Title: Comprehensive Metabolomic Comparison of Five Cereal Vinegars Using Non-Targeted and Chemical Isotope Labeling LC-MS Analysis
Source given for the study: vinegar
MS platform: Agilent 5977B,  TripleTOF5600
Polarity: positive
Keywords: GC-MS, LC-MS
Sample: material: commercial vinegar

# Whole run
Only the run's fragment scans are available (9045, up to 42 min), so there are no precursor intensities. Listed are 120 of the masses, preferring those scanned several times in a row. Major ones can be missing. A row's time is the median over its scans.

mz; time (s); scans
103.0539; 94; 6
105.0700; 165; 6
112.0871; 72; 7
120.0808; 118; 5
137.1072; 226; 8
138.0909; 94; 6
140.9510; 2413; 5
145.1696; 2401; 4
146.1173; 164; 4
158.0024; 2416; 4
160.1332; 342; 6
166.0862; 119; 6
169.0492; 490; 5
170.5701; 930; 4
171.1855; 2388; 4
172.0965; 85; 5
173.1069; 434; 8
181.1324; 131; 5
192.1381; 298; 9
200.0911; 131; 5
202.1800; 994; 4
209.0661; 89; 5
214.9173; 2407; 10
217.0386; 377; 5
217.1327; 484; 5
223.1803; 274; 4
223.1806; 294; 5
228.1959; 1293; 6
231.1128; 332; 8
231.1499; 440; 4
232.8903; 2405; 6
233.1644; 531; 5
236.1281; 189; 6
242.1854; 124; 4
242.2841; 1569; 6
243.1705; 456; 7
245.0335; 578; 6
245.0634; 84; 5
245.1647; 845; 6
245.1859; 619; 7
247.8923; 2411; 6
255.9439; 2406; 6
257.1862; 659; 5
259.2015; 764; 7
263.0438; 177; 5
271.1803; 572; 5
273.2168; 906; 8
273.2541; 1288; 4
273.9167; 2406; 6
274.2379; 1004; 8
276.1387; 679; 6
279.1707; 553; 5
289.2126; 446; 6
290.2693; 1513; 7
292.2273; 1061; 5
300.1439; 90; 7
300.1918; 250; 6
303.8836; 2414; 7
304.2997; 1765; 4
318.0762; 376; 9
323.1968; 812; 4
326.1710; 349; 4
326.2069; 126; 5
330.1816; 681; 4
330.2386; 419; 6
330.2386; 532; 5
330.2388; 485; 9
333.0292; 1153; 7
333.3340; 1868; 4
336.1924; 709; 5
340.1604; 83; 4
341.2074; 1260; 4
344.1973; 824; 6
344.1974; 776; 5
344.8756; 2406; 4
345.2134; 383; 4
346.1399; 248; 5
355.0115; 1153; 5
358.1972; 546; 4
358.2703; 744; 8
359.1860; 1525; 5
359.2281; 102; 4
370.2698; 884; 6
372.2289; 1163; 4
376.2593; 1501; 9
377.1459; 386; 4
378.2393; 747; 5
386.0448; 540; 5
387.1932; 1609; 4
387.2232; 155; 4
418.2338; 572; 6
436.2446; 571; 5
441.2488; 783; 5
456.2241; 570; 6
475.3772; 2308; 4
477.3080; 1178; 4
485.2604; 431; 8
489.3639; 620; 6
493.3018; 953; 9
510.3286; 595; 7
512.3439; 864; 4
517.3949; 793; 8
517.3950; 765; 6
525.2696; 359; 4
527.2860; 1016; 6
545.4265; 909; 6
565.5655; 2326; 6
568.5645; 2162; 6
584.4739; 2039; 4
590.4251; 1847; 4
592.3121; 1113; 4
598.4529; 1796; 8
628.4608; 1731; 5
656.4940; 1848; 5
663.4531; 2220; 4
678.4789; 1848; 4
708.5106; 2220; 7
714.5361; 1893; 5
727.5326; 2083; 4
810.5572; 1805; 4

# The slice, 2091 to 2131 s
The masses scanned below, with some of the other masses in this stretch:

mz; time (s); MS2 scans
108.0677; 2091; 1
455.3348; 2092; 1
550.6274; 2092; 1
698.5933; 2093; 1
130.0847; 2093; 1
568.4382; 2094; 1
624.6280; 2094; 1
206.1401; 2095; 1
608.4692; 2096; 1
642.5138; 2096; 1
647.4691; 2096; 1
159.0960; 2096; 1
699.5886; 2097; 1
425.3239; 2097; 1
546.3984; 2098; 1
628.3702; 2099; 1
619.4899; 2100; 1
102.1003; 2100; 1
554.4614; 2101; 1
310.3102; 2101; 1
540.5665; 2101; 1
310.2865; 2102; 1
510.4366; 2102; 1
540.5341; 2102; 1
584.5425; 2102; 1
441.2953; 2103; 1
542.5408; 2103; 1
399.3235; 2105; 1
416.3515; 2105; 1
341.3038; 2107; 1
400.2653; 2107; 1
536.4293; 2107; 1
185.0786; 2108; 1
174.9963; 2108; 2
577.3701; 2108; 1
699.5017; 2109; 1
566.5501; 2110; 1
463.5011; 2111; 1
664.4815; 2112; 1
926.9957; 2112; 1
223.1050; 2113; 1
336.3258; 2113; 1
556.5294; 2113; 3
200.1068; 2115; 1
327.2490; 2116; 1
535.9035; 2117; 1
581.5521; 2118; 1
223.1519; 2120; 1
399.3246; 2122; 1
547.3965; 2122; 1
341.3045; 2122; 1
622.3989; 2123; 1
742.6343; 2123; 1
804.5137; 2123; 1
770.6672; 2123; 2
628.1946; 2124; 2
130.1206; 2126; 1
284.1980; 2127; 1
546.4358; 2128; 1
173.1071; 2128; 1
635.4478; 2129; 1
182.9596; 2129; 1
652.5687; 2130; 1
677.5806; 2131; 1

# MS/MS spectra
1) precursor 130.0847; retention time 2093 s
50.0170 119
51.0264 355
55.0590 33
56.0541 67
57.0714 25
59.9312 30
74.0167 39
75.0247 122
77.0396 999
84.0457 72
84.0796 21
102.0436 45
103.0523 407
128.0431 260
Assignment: Small ions: 84.0457 C4H6NO+. No formula scored well. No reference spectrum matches.

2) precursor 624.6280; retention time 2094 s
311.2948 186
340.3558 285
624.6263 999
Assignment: Ion formula probably C40H82NO3+. Estimated probability 0.65. Likely class: Fatty Acyls.
Structure candidates for C40H81NO3 [M+H]+, most likely first:
2-[2-hydroxyethyl(octadecyl)amino]ethyl octadecanoate, CCCCCCCCCCCCCCCCCCN(CCO)CCOC(=O)CCCCCCCCCCCCCCCCC: 26%
not listed: 74%

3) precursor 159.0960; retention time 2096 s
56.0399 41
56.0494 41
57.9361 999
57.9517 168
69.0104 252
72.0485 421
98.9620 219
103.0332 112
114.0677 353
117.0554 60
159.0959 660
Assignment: Neutral losses: C4H8 to 103.0332. No formula scored well. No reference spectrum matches.

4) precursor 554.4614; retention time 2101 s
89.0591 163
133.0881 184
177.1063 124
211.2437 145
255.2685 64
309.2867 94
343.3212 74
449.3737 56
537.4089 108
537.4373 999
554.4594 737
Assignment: Neutral losses: NH3 to 537.4373. Ion C29H64NO8+, likely [M+NH4]+ of C29H60O8; structure open. Estimated probability 0.90.
Structure candidates for C29H60O8 [M+NH4]+, most likely first:
CCCCCCCCCCCCCCCOCCOCCOCCOCCOCCOCCOCCO: 51%
CC(C)CCCC(C)CCCC(C)CCOCCOCCOCCOCCOCCOCCOCCO: 5%
not listed: 44%

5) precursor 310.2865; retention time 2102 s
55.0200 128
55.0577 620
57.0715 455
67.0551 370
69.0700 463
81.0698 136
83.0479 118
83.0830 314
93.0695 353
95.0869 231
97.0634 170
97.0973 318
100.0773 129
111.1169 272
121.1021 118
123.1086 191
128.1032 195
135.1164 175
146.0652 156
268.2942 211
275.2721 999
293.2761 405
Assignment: Small ions: 111.1169 C8H15+, 93.0695 C7H9+, 81.0698 C6H9+, 69.0700 C5H9+, 67.0551 C5H7+. No formula scored well. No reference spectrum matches.

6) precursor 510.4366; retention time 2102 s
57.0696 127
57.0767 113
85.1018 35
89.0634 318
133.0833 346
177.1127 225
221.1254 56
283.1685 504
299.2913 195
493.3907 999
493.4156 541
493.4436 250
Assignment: Ion formula probably C27H60NO7+. The call may need more than this one scan. Much of the strong signal is not assigned to this ion.

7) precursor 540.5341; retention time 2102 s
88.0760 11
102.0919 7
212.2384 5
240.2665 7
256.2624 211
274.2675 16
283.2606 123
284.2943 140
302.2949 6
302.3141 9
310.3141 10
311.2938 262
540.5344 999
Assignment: Assigned ions: 311.2938 C20H39O2+, 284.2943 C18H38NO+, 256.2624 C16H34NO+. Ion formula C34H70NO3+; adduct and structure open. Estimated probability 0.99.

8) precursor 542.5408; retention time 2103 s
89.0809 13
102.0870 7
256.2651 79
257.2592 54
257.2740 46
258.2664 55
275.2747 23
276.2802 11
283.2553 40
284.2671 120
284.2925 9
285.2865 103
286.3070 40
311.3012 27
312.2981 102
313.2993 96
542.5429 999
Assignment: Ion formula probably C34H70NO3+. What was isolated is the M+2 isotope of that ion.

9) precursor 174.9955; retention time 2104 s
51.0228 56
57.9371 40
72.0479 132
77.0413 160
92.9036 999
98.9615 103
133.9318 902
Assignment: Reads as inorganic or metal-containing ion. Estimated probability 0.80.

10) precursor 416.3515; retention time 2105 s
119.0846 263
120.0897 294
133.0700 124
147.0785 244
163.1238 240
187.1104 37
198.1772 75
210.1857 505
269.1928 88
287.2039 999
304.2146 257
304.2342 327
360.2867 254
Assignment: Ion formula probably C27H46NO2+. The call may need more than this one scan. Much of the strong signal is not assigned to this ion.

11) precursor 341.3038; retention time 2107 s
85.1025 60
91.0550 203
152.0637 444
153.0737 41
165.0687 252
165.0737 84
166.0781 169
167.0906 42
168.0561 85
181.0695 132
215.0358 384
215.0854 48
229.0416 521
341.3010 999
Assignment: Small ions: 91.0550 C7H7+, 85.1025 C6H13+. No formula scored well. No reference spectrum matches.

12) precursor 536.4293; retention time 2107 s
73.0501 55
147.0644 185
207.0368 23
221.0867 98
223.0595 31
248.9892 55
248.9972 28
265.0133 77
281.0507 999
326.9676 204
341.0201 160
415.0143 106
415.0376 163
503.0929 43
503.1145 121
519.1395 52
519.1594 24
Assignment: Reads as siloxane background ion. Estimated probability 0.95.

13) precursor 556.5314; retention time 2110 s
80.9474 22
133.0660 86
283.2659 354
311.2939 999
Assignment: [M+NH4]+ of C34H66O4; probably FAHFA 34:0, CCCCCCCCCCCCCCCC(=O)OC(CCCCCCCCC)CCCCCCCC(=O)O or a near isomer. Estimated probability 0.70. Likely class: Fatty Acyls.

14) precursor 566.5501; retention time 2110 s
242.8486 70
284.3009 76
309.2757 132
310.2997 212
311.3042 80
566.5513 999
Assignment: Ion formula probably C36H72NO3+.

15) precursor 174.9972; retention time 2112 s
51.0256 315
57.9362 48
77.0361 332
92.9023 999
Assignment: Reads as inorganic or metal-containing ion. This scan alone may not settle the call. Estimated probability 0.76.

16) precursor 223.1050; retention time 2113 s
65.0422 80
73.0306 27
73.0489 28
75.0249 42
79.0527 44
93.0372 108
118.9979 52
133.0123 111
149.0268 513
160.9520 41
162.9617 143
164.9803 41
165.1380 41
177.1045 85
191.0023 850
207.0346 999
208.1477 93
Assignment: Reads as siloxane background ion. Estimated probability 0.95.

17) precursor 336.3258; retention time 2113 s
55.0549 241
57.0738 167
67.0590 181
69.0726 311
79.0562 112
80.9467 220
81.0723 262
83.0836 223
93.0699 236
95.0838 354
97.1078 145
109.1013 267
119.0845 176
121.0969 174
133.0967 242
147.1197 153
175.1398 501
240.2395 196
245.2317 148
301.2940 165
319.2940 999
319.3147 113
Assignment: Ion formula C22H42NO+; adduct and structure open. Much of the strong signal is not assigned to this ion.

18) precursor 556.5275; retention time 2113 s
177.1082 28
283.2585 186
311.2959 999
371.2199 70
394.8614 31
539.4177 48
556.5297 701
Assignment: Ion formula probably C34H70NO4+. Estimated probability 0.63. Likely class: Fatty Acyls.

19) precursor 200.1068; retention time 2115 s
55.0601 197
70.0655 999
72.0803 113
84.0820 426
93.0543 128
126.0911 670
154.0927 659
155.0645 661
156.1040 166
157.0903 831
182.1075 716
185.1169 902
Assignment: Ion formula probably C13H14NO+.

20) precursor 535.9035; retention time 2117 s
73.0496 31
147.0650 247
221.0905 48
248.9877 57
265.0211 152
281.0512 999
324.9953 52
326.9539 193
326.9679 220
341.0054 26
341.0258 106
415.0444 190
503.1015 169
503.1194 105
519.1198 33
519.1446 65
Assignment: Reads as siloxane background ion. Estimated probability 0.95.

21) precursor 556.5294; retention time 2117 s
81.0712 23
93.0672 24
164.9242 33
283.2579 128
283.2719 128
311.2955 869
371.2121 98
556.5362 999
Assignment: Formula candidates: C34H70NO4+ 0.17. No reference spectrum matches.

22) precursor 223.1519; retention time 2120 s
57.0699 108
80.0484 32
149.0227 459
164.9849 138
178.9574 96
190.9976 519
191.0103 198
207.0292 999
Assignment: Reads as siloxane background ion. Estimated probability 0.95.

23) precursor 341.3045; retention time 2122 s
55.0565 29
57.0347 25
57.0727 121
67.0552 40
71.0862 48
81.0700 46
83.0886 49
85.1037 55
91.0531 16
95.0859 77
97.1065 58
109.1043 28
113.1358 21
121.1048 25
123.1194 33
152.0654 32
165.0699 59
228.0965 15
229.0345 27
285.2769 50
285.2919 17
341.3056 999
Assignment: Fragments: 95.0859 C7H11+, 81.0700 C6H9+, 71.0862 C5H11+, 67.0552 C5H7+. Ion formula C21H41O3+; adduct and structure open.

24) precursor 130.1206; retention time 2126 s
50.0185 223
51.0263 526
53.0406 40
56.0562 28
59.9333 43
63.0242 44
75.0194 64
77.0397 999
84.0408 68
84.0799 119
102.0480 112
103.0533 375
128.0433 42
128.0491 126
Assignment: Neutral losses: C2H6O to 84.0799. Small ions: 84.0799 C5H10N+. No formula scored well. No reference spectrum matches.

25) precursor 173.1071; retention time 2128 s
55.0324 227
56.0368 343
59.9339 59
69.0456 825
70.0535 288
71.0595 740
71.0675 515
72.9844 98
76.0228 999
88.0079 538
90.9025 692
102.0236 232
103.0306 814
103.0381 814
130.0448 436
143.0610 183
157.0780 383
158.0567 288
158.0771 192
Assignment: Small ions: 69.0456 C3H5N2+. No formula scored well. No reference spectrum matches.

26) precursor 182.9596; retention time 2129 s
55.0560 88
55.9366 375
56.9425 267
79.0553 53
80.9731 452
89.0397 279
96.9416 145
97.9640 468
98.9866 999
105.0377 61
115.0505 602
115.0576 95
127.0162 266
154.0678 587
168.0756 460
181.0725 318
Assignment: No formula scored well. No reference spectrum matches.

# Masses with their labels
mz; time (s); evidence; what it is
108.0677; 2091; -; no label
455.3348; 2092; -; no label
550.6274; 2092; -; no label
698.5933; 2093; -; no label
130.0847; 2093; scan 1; no label
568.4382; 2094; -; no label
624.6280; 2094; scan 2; tentatively C40H82NO3+
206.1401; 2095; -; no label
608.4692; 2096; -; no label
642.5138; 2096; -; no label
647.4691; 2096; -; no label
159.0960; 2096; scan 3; no label
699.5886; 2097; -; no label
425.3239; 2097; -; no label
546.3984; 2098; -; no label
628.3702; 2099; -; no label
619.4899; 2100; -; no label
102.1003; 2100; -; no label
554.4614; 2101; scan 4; probably C29H60O8 [M+NH4]+
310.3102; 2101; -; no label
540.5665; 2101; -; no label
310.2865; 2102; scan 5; no label
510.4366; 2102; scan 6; tentatively C27H60NO7+ (the spectrum may be mixed)
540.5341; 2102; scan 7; C34H70NO3+
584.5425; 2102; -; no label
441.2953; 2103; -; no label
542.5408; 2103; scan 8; perhaps an isotope peak of C34H70NO3+
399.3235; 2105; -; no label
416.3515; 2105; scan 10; tentatively C27H46NO2+ (the spectrum may be mixed)
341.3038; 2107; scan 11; no label
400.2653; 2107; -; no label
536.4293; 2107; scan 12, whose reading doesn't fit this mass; no label
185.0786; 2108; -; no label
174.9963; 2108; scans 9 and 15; probably an inorganic or metal-containing ion
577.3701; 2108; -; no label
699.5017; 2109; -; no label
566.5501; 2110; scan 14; tentatively C36H72NO3+
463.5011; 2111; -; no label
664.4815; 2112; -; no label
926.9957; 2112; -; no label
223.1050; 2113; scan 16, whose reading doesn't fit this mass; no label
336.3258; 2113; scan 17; probably C22H42NO+ (the spectrum may be mixed)
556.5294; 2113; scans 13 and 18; likely FAHFA 34:0 or an isomer, C34H66O4 [M+NH4]+
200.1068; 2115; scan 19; tentatively C13H14NO+
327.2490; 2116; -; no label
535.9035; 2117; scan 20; probably a siloxane background ion
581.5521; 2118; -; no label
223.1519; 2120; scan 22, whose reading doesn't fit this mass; no label
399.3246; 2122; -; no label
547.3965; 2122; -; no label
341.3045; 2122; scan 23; probably C21H41O3+
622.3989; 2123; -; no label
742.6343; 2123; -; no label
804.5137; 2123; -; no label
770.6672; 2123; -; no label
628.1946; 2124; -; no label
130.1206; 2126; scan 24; no label
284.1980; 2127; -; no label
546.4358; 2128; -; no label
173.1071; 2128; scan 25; no label
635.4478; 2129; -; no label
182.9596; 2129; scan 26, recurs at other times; no label (perhaps background, or a peak's tail)
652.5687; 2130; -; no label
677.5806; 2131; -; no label